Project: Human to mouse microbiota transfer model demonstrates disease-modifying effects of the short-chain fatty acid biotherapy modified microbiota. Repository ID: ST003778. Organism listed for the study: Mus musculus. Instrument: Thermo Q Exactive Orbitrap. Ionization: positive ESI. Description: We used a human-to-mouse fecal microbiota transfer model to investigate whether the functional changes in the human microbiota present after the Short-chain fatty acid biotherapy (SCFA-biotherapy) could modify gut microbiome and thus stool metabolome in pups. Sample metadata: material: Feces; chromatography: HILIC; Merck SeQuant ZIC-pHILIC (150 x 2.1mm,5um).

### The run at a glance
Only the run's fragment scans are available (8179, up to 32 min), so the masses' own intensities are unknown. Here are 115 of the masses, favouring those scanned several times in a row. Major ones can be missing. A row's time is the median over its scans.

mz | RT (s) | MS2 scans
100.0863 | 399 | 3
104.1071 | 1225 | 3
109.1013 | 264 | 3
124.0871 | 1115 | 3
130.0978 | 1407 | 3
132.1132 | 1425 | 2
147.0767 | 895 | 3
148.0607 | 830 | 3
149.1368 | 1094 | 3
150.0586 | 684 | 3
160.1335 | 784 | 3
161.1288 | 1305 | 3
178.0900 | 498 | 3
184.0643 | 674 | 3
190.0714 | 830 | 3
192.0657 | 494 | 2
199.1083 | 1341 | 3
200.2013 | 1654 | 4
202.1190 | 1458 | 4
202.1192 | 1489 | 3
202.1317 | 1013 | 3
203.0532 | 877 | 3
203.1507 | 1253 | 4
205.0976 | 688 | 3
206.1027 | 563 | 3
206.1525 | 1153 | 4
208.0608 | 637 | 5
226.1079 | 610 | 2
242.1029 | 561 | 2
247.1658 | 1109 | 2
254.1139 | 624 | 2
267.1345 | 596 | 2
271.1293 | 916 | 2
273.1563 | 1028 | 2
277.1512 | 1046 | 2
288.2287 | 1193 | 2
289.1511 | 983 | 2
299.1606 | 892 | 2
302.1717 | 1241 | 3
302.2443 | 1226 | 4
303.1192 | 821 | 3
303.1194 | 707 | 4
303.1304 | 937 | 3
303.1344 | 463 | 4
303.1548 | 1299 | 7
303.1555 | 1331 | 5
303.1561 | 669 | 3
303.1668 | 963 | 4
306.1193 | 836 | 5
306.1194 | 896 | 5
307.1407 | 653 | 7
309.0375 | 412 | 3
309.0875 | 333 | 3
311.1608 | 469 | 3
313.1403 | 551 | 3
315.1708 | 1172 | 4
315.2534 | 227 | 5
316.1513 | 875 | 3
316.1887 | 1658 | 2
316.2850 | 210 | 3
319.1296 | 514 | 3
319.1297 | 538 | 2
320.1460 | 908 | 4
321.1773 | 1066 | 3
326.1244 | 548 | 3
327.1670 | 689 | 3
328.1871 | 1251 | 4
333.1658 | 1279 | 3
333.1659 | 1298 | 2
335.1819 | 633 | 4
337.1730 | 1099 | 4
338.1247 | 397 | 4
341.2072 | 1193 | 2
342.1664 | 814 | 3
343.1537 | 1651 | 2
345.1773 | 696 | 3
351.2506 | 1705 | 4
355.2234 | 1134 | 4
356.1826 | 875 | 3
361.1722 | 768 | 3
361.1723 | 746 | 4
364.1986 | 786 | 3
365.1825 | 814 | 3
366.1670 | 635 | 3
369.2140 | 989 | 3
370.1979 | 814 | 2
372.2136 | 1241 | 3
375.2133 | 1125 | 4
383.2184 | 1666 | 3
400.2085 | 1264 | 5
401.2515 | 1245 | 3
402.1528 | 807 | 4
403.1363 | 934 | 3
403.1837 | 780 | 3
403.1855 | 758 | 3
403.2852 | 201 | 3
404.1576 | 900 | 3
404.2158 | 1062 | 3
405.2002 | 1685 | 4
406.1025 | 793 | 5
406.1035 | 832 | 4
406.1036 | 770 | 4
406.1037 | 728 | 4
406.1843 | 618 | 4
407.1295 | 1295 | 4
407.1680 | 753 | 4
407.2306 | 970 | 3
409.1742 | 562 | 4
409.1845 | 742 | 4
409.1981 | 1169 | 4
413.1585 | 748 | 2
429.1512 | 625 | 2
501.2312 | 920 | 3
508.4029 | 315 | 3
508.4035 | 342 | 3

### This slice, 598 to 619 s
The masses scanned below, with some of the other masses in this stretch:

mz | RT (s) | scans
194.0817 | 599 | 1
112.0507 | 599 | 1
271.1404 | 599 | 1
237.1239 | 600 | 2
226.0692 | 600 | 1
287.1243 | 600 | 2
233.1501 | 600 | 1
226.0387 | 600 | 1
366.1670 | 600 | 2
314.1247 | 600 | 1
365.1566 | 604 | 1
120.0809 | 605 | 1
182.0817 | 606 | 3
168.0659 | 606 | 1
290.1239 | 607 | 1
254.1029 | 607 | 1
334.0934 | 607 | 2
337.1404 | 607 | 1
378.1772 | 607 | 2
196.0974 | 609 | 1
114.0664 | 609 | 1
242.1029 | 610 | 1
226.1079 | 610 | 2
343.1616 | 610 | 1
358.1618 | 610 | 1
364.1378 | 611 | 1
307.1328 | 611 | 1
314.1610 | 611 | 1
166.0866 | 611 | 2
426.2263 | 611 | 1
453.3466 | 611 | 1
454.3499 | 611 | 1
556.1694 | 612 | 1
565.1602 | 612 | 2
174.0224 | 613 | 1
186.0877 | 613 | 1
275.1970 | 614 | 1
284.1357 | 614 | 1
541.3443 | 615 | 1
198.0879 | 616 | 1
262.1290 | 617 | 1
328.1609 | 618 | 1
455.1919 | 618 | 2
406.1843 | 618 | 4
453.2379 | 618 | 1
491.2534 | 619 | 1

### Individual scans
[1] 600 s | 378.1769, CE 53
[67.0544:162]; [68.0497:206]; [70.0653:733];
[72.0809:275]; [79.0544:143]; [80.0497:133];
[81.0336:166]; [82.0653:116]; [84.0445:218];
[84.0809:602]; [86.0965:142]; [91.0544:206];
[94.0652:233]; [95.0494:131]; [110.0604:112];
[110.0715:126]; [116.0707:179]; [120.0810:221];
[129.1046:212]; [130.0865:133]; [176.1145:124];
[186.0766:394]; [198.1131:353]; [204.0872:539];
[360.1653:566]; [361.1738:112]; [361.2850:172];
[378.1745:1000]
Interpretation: Neutral losses: H2O to 360.1653, C6H12O6 to 198.1131. Formula candidates: C16H28NO9+ 0.93. Top candidate: [M+H]+ of C16H27NO9. Assuming C16H28NO9+: fragments: 360.1653 C16H26NO8+, 204.0872 C8H14NO5+, 198.1131 C10H16NO3+, 186.0766 C8H12NO4+, 130.0865 C6H12NO2+, 120.0810 C8H10N+, 116.0707 C5H10NO2+, 110.0604 C6H8NO+, 95.0494 C6H7O+, 94.0652 C6H8N+, 91.0544 C7H7+, 86.0965 C5H12N+, 84.0809 C5H10N+, 84.0445 C4H6NO+, 82.0653 C5H8N+, 81.0336 C5H5O+, 80.0497 C5H6N+, 79.0544 C6H7+, 72.0809 C4H10N+, 70.0653 C4H8N+, 68.0497 C4H6N+, 67.0544 C5H7+. The spectrum may be mixed.

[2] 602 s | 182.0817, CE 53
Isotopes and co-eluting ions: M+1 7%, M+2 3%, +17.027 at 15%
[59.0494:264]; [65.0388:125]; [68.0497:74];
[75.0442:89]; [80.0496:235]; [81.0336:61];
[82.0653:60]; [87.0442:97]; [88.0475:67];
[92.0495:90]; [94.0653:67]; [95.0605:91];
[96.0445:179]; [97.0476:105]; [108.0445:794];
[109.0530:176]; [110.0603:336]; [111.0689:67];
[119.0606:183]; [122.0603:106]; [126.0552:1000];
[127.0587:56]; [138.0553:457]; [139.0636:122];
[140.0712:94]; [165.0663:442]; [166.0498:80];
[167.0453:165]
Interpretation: The ion is C9H12NO3+. Estimated probability 0.99.
Peak formulas, by exact mass: m/z 166.0498 C8H8NO3+; m/z 140.0712 C7H10NO2+; m/z 139.0636 C7H9NO2+•; m/z 138.0553 C7H8NO2+; m/z 126.0552 C6H8NO2+; m/z 122.0603 C7H8NO+; m/z 110.0603 C6H8NO+; m/z 109.0530 C6H7NO+•; m/z 108.0445 C6H6NO+; m/z 96.0445 C5H6NO+; m/z 94.0653 C6H8N+; m/z 92.0495 C6H6N+; m/z 87.0442 C4H7O2+; m/z 82.0653 C5H8N+; m/z 81.0336 C5H5O+; m/z 80.0496 C5H6N+; m/z 75.0442 C3H7O2+; m/z 68.0497 C4H6N+; m/z 65.0388 C5H5+; m/z 59.0494 C3H7O+

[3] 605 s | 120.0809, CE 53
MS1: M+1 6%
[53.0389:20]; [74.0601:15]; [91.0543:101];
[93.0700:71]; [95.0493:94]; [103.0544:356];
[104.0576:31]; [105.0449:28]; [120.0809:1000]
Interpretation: The ion is C8H10N+. Possibly formed in the source. Estimated probability 1.00.
Peak formulas, by exact mass: m/z 120.0809 C8H10N+ precursor; m/z 103.0544 C8H7+; m/z 93.0700 C7H9+; m/z 91.0543 C7H7+; m/z 53.0389 C4H5+

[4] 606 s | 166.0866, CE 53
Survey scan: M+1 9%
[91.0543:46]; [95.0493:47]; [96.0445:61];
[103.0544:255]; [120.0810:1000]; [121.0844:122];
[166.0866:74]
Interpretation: C9H11NO2, seen as [M+H]+. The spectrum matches Phenylalanine, NC(Cc1ccccc1)C(=O)O (MSI level 2). Class: Organic acids and derivatives / Carboxylic acids and derivatives.
Peak formulas, by exact mass: m/z 166.0866 C9H12NO2+ precursor; m/z 120.0810 C8H10N+; m/z 103.0544 C8H7+; m/z 95.0493 C6H7O+; m/z 91.0543 C7H7+

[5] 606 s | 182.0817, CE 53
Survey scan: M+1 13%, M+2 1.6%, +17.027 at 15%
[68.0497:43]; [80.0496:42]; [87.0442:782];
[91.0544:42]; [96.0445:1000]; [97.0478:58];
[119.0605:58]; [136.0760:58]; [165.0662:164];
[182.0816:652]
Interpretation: The ion is C9H12NO3+. Estimated probability 1.00.
Peak formulas, by exact mass: m/z 182.0816 C9H12NO3+ precursor; m/z 136.0760 C8H10NO+; m/z 96.0445 C5H6NO+; m/z 91.0544 C7H7+; m/z 87.0442 C4H7O2+; m/z 80.0496 C5H6N+; m/z 68.0497 C4H6N+

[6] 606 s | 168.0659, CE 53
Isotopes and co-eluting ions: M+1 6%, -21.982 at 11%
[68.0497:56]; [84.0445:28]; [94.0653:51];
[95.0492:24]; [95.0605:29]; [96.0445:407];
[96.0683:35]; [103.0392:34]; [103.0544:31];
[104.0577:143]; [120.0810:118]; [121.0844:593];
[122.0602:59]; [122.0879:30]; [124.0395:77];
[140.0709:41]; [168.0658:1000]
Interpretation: The ion is C8H10NO3+.

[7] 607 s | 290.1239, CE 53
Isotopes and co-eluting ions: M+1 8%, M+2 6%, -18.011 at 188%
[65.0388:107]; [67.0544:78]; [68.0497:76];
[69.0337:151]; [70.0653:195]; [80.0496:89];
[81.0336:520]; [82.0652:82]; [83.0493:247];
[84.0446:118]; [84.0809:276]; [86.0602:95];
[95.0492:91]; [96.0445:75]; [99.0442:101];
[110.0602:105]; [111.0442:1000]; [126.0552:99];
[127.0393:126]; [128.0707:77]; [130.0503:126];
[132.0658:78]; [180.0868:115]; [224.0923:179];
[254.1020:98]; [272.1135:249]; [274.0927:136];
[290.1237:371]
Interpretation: Likely formula C12H19NO7 ([M+H]+, ion C12H20NO7+). Estimated probability 0.95.
Peak formulas, by exact mass: m/z 290.1237 C12H20NO7+ precursor; m/z 274.0927 C11H16NO7+; m/z 272.1135 C12H18NO6+; m/z 254.1020 C12H16NO5+; m/z 224.0923 C11H14NO4+; m/z 180.0868 C6H14NO5+; m/z 132.0658 C5H10NO3+; m/z 130.0503 C5H8NO3+; m/z 128.0707 C6H10NO2+; m/z 127.0393 C6H7O3+; m/z 126.0552 C6H8NO2+; m/z 111.0442 C6H7O2+; m/z 110.0602 C6H8NO+; m/z 99.0442 C5H7O2+; m/z 96.0445 C5H6NO+; m/z 95.0492 C6H7O+; m/z 86.0602 C4H8NO+; m/z 84.0809 C5H10N+; m/z 84.0446 C4H6NO+; m/z 83.0493 C5H7O+; m/z 82.0652 C5H8N+; m/z 81.0336 C5H5O+; m/z 80.0496 C5H6N+; m/z 70.0653 C4H8N+; m/z 69.0337 C4H5O+; m/z 68.0497 C4H6N+; m/z 67.0544 C5H7+; m/z 65.0388 C5H5+

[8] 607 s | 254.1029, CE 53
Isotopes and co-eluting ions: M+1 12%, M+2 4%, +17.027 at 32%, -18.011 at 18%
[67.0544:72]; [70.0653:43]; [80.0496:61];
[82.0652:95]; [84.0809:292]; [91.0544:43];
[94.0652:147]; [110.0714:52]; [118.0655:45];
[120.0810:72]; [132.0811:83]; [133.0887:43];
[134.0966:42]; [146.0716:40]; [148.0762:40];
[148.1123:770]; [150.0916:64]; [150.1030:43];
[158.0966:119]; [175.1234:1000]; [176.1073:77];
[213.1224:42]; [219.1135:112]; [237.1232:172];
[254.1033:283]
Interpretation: The ion is C12H16NO5+. This ion alone may not settle the call. Estimated probability 0.92.
Peak formulas, by exact mass: m/z 254.1033 C12H16NO5+ precursor; m/z 176.1073 C11H14NO+; m/z 158.0966 C11H12N+; m/z 150.0916 C9H12NO+; m/z 148.1123 C10H14N+; m/z 148.0762 C9H10NO+; m/z 134.0966 C9H12N+; m/z 132.0811 C9H10N+; m/z 120.0810 C8H10N+; m/z 118.0655 C8H8N+; m/z 94.0652 C6H8N+; m/z 91.0544 C7H7+; m/z 84.0809 C5H10N+; m/z 82.0652 C5H8N+; m/z 80.0496 C5H6N+; m/z 70.0653 C4H8N+; m/z 67.0544 C5H7+

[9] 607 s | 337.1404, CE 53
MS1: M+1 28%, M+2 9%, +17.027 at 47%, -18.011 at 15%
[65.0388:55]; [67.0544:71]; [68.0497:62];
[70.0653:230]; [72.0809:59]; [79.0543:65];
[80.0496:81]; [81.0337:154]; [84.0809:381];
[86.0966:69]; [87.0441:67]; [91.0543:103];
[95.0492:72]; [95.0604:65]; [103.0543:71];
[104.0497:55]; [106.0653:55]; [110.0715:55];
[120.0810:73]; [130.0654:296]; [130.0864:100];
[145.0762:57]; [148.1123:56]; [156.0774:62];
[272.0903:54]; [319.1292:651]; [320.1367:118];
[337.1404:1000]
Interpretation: Neutral losses: H2O to 319.1292. Low-mass fragments fit 156.0774 C6H10N3O2+, 148.1123 C10H14N+, 145.0762 C9H9N2+, 130.0864 C6H12NO2+, 130.0654 C9H8N+, 120.0810 C8H10N+, 110.0715 C5H8N3+, 106.0653 C7H8N+, 104.0497 C7H6N+, 103.0543 C8H7+, 95.0604 C5H7N2+, 95.0492 C6H7O+, 91.0543 C7H7+, 87.0441 C4H7O2+, 86.0966 C5H12N+, 84.0809 C5H10N+, 81.0337 C5H5O+, 80.0496 C5H6N+, 79.0543 C6H7+, 72.0809 C4H10N+, 70.0653 C4H8N+, 68.0497 C4H6N+, 67.0544 C5H7+, 65.0388 C5H5+.

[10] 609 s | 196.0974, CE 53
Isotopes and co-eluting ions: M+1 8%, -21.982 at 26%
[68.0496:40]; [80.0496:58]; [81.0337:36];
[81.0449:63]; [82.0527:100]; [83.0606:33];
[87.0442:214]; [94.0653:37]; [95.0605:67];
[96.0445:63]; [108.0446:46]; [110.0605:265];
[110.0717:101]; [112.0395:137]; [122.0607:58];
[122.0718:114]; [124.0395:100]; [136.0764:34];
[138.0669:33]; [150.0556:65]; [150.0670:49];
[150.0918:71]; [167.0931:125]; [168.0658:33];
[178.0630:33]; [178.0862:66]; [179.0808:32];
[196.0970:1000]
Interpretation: The ion is C10H14NO3+. Estimated probability 0.97.
Peak formulas, by exact mass: m/z 196.0970 C10H14NO3+ precursor; m/z 178.0862 C10H12NO2+; m/z 178.0630 C10H10O3+•; m/z 168.0658 C8H10NO3+; m/z 150.0918 C9H12NO+; m/z 150.0670 C9H10O2+•; m/z 150.0556 C8H8NO2+; m/z 138.0669 C8H10O2+•; m/z 136.0764 C8H10NO+; m/z 124.0395 C6H6NO2+; m/z 122.0607 C7H8NO+; m/z 112.0395 C5H6NO2+; m/z 110.0605 C6H8NO+; m/z 108.0446 C6H6NO+; m/z 96.0445 C5H6NO+; m/z 94.0653 C6H8N+; m/z 87.0442 C4H7O2+; m/z 81.0337 C5H5O+; m/z 80.0496 C5H6N+; m/z 68.0496 C4H6N+

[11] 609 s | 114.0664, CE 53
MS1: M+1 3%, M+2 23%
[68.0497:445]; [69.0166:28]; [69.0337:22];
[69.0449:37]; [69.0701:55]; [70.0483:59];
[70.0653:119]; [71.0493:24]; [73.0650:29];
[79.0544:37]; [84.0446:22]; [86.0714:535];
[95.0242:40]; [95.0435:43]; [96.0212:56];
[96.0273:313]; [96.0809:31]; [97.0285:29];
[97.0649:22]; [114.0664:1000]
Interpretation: Likely formula C4H7N3O ([M+H]+, ion C4H8N3O+).

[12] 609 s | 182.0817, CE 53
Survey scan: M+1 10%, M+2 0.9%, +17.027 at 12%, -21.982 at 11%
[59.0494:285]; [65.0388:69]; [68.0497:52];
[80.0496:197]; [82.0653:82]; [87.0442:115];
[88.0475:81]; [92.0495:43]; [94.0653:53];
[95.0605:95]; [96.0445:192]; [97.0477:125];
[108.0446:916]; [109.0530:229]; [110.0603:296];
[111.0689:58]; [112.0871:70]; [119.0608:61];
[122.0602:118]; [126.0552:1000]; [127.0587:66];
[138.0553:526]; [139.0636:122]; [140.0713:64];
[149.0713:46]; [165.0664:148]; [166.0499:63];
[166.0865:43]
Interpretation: The ion is C9H12NO3+. Estimated probability 0.99.
Peak formulas, by exact mass: m/z 166.0499 C8H8NO3+; m/z 140.0713 C7H10NO2+; m/z 139.0636 C7H9NO2+•; m/z 138.0553 C7H8NO2+; m/z 126.0552 C6H8NO2+; m/z 122.0602 C7H8NO+; m/z 110.0603 C6H8NO+; m/z 109.0530 C6H7NO+•; m/z 108.0446 C6H6NO+; m/z 96.0445 C5H6NO+; m/z 94.0653 C6H8N+; m/z 92.0495 C6H6N+; m/z 87.0442 C4H7O2+; m/z 82.0653 C5H8N+; m/z 80.0496 C5H6N+; m/z 68.0497 C4H6N+; m/z 65.0388 C5H5+; m/z 59.0494 C3H7O+

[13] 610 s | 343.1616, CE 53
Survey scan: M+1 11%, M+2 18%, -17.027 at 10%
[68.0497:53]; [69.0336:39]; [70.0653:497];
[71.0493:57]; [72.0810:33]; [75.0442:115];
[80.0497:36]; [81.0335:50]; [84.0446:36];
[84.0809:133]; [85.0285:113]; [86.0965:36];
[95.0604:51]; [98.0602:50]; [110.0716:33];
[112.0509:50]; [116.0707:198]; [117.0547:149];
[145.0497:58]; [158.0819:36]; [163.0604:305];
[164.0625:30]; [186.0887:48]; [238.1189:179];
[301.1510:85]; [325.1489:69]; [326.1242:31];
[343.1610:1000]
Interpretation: Best formula C14H22N4O6 as [M+H]+; not identified further.
Peak formulas, by exact mass: m/z 343.1610 C14H23N4O6+ precursor; m/z 301.1510 C12H21N4O5+; m/z 238.1189 C11H16N3O3+; m/z 163.0604 C6H11O5+; m/z 158.0819 C7H12NO3+; m/z 145.0497 C6H9O4+; m/z 117.0547 C5H9O3+; m/z 116.0707 C5H10NO2+; m/z 112.0509 C4H6N3O+; m/z 110.0716 C5H8N3+; m/z 98.0602 C5H8NO+; m/z 95.0604 C5H7N2+; m/z 86.0965 C5H12N+; m/z 85.0285 C4H5O2+; m/z 84.0809 C5H10N+; m/z 84.0446 C4H6NO+; m/z 81.0335 C5H5O+; m/z 80.0497 C5H6N+; m/z 75.0442 C3H7O2+; m/z 72.0810 C4H10N+; m/z 71.0493 C4H7O+; m/z 70.0653 C4H8N+; m/z 69.0336 C4H5O+; m/z 68.0497 C4H6N+

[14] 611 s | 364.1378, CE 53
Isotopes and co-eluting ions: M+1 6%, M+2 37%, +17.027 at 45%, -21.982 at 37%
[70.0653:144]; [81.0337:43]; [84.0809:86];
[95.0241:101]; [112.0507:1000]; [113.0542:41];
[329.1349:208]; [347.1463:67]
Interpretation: Low-mass fragments fit 112.0507 C4H6N3O+, 95.0241 C4H3N2O+, 84.0809 C5H10N+, 70.0653 C4H8N+.

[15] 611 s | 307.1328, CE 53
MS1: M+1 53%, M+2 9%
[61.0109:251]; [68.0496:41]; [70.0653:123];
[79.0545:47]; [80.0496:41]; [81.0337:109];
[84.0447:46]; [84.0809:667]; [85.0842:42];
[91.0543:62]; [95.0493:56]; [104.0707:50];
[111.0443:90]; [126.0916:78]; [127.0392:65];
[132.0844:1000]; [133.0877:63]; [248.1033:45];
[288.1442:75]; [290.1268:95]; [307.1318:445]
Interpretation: Low-mass fragments fit 127.0392 C6H7O3+, 126.0916 C7H12NO+, 111.0443 C6H7O2+, 95.0493 C6H7O+, 91.0543 C7H7+, 84.0809 C5H10N+, 81.0337 C5H5O+, 70.0653 C4H8N+.

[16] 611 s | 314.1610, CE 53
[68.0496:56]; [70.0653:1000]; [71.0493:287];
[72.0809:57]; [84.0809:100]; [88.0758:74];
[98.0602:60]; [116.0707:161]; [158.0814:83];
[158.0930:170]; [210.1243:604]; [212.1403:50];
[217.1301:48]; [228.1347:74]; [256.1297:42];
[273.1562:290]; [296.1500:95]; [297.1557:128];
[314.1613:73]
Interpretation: Low-mass fragments fit 158.0930 C6H12N3O2+, 158.0814 C7H12NO3+, 116.0707 C5H10NO2+, 98.0602 C5H8NO+, 88.0758 C4H10NO+, 84.0809 C5H10N+, 72.0809 C4H10N+, 71.0493 C4H7O+, 70.0653 C4H8N+, 68.0496 C4H6N+. The spectrum may be mixed.

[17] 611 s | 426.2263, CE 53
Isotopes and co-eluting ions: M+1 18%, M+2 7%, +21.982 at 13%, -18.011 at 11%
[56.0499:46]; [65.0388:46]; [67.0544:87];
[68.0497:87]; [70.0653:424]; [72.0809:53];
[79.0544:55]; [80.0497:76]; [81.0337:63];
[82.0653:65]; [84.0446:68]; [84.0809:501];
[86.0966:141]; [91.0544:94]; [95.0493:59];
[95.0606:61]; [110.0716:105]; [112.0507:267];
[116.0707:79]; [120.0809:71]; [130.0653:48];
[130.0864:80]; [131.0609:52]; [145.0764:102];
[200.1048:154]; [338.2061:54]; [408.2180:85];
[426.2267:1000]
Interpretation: Low-mass fragments fit 145.0764 C9H9N2+, 131.0609 C8H7N2+, 130.0864 C6H12NO2+, 130.0653 C9H8N+, 120.0809 C8H10N+, 116.0707 C5H10NO2+, 112.0507 C4H6N3O+, 110.0716 C5H8N3+, 95.0606 C5H7N2+, 95.0493 C6H7O+, 91.0544 C7H7+, 86.0966 C5H12N+, 84.0809 C5H10N+, 84.0446 C4H6NO+, 82.0653 C5H8N+, 81.0337 C5H5O+, 80.0497 C5H6N+, 79.0544 C6H7+, 72.0809 C4H10N+, 70.0653 C4H8N+, 68.0497 C4H6N+, 67.0544 C5H7+, 65.0388 C5H5+, 56.0499 C3H6N+. Formula candidates: C17H36N3O7S+ 0.19.

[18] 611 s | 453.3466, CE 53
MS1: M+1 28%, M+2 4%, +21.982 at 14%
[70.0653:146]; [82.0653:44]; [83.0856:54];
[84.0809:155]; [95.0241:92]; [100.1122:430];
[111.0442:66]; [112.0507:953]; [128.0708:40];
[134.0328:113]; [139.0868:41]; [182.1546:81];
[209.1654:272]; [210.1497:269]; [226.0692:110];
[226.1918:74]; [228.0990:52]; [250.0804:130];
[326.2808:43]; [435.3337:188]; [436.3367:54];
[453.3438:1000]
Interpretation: Low-mass fragments fit 112.0507 C4H6N3O+, 111.0442 C6H7O2+, 100.1122 C6H14N+, 95.0241 C4H3N2O+, 84.0809 C5H10N+, 83.0856 C6H11+, 70.0653 C4H8N+.

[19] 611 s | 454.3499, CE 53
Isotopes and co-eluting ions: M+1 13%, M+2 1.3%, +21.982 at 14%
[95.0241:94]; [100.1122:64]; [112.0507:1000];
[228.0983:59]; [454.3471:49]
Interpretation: Low-mass fragments fit 112.0507 C4H6N3O+, 100.1122 C6H14N+, 95.0241 C4H3N2O+. Formula candidates: C21H48N3O7+ 0.11.

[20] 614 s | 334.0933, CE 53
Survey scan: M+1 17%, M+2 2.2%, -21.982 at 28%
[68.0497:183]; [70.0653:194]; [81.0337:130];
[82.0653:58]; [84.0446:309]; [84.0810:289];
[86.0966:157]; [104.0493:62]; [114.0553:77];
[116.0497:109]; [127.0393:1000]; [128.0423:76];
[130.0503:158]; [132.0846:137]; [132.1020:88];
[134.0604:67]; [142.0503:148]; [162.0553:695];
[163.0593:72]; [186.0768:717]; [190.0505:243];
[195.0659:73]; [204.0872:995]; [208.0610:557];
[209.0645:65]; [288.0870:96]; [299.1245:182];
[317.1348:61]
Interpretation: Ion formula probably C16H16NO7+. Estimated probability 0.57.
Possible structures for C16H15NO7 [M+H]+ (probability): 15% CCOC(=O)C=CC(=O)OCC(=O)c1ccc2c(c1)NC(=O)CO2; 85% not listed
Peak formulas, by exact mass: m/z 288.0870 C15H14NO5+; m/z 208.0610 C10H10NO4+; m/z 195.0659 C10H11O4+; m/z 190.0505 C10H8NO3+; m/z 186.0768 C8H12NO4+; m/z 162.0553 C9H8NO2+; m/z 142.0503 C6H8NO3+; m/z 134.0604 C8H8NO+; m/z 130.0503 C5H8NO3+; m/z 127.0393 C6H7O3+; m/z 116.0497 C8H6N+; m/z 114.0553 C5H8NO2+; m/z 104.0493 C7H6N+; m/z 84.0810 C5H10N+; m/z 84.0446 C4H6NO+; m/z 82.0653 C5H8N+; m/z 81.0337 C5H5O+; m/z 70.0653 C4H8N+; m/z 68.0497 C4H6N+

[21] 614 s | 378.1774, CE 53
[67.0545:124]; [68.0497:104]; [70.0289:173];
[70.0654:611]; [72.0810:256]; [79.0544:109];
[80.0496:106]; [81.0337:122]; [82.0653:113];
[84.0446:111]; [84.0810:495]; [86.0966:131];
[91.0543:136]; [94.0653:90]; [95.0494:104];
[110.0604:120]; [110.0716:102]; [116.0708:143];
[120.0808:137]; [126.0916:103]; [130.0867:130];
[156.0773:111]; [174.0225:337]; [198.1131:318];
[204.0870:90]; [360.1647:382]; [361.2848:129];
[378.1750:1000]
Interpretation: Neutral losses: C6H12O6 to 198.1131. Formula candidates: C16H28NO9+ 0.78. Top candidate: [M+H]+ of C16H27NO9. Assuming C16H28NO9+: fragment formulas: 360.1647 C16H26NO8+, 204.0870 C8H14NO5+, 198.1131 C10H16NO3+, 130.0867 C6H12NO2+, 126.0916 C7H12NO+, 120.0808 C8H10N+, 116.0708 C5H10NO2+, 110.0604 C6H8NO+, 95.0494 C6H7O+, 94.0653 C6H8N+, 91.0543 C7H7+, 86.0966 C5H12N+, 84.0810 C5H10N+, 84.0446 C4H6NO+, 82.0653 C5H8N+, 81.0337 C5H5O+, 80.0496 C5H6N+, 79.0544 C6H7+, 72.0810 C4H10N+, 70.0654 C4H8N+, 70.0289 C3H4NO+, 68.0497 C4H6N+, 67.0545 C5H7+. The spectrum may be mixed.

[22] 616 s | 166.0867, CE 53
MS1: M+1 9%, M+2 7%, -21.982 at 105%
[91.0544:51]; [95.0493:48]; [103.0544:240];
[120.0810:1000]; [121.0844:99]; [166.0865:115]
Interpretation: C9H11NO2, seen as [M+H]+; assigned to Phenylalanine, NC(Cc1ccccc1)C(=O)O. Estimated probability 0.95. Likely class: Carboxylic acids and derivatives.
Possible structures for C9H11NO2 [M+H]+ (probability): 95% Phenylalanine, NC(Cc1ccccc1)C(=O)O; 5% not listed
Peak formulas, by exact mass: m/z 166.0865 C9H12NO2+ precursor; m/z 120.0810 C8H10N+ phenylalanine immonium; m/z 103.0544 C8H7+; m/z 95.0493 C6H7O+; m/z 91.0544 C7H7+ benzyl/tropylium

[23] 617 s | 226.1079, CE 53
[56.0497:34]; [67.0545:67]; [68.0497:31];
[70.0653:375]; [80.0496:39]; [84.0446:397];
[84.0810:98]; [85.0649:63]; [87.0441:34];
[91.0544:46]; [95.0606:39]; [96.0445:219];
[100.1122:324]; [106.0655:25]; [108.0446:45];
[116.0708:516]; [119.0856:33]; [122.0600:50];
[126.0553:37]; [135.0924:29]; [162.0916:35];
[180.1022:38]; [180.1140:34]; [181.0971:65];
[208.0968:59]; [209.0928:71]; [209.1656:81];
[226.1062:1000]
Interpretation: Likely formula C11H15NO4 ([M+H]+, ion C11H16NO4+). Estimated probability 0.81. The spectrum may be mixed.
Peak formulas, by exact mass: m/z 226.1062 C11H16NO4+ precursor; m/z 208.0968 C11H14NO3+; m/z 180.1022 C10H14NO2+; m/z 162.0916 C10H12NO+; m/z 126.0553 C6H8NO2+; m/z 122.0600 C7H8NO+; m/z 119.0856 C9H11+; m/z 116.0708 C5H10NO2+; m/z 108.0446 C6H6NO+; m/z 106.0655 C7H8N+; m/z 96.0445 C5H6NO+; m/z 91.0544 C7H7+; m/z 87.0441 C4H7O2+; m/z 85.0649 C5H9O+; m/z 84.0810 C5H10N+; m/z 84.0446 C4H6NO+; m/z 80.0496 C5H6N+; m/z 70.0653 C4H8N+; m/z 68.0497 C4H6N+; m/z 67.0545 C5H7+; m/z 56.0497 C3H6N+

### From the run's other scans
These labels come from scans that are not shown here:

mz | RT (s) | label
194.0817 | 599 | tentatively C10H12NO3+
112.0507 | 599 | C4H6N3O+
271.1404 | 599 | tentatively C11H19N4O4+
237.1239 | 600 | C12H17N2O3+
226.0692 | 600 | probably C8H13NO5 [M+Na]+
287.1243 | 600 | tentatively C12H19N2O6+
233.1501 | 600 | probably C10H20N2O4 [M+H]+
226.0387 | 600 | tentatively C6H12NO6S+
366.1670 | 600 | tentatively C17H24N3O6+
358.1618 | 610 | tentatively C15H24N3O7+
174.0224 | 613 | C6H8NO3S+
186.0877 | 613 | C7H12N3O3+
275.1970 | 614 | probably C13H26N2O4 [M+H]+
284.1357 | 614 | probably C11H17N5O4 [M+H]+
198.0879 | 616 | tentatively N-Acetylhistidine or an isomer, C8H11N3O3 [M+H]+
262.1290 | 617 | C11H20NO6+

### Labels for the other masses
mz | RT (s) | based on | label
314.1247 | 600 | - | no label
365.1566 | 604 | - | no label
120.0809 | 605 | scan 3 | C8H10N+
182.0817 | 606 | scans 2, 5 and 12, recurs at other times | C9H12NO3+ (perhaps background, or a peak's tail)
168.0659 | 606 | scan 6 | probably C8H10NO3+
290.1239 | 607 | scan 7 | probably C12H19NO7 [M+H]+
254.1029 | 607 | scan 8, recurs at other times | probably C12H16NO5+ (perhaps background, or a peak's tail)
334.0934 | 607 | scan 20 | tentatively C16H16NO7+
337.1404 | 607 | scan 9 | no label
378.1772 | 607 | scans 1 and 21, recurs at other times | no label (perhaps background, or a peak's tail)
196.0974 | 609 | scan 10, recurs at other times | C10H14NO3+ (perhaps background, or a peak's tail)
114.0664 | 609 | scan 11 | probably C4H7N3O [M+H]+
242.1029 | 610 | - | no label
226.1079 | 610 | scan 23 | probably C11H15NO4 [M+H]+ (the spectrum may be mixed)
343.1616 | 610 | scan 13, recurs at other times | probably C14H22N4O6 [M+H]+ (perhaps background, or a peak's tail)
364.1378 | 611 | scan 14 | no label
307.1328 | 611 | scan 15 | no label
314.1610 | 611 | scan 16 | no label
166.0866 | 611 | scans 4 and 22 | putatively Phenylalanine, C9H11NO2 [M+H]+
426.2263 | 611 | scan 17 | no label
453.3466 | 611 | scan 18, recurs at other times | no label (perhaps background, or a peak's tail)
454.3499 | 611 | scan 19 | no label
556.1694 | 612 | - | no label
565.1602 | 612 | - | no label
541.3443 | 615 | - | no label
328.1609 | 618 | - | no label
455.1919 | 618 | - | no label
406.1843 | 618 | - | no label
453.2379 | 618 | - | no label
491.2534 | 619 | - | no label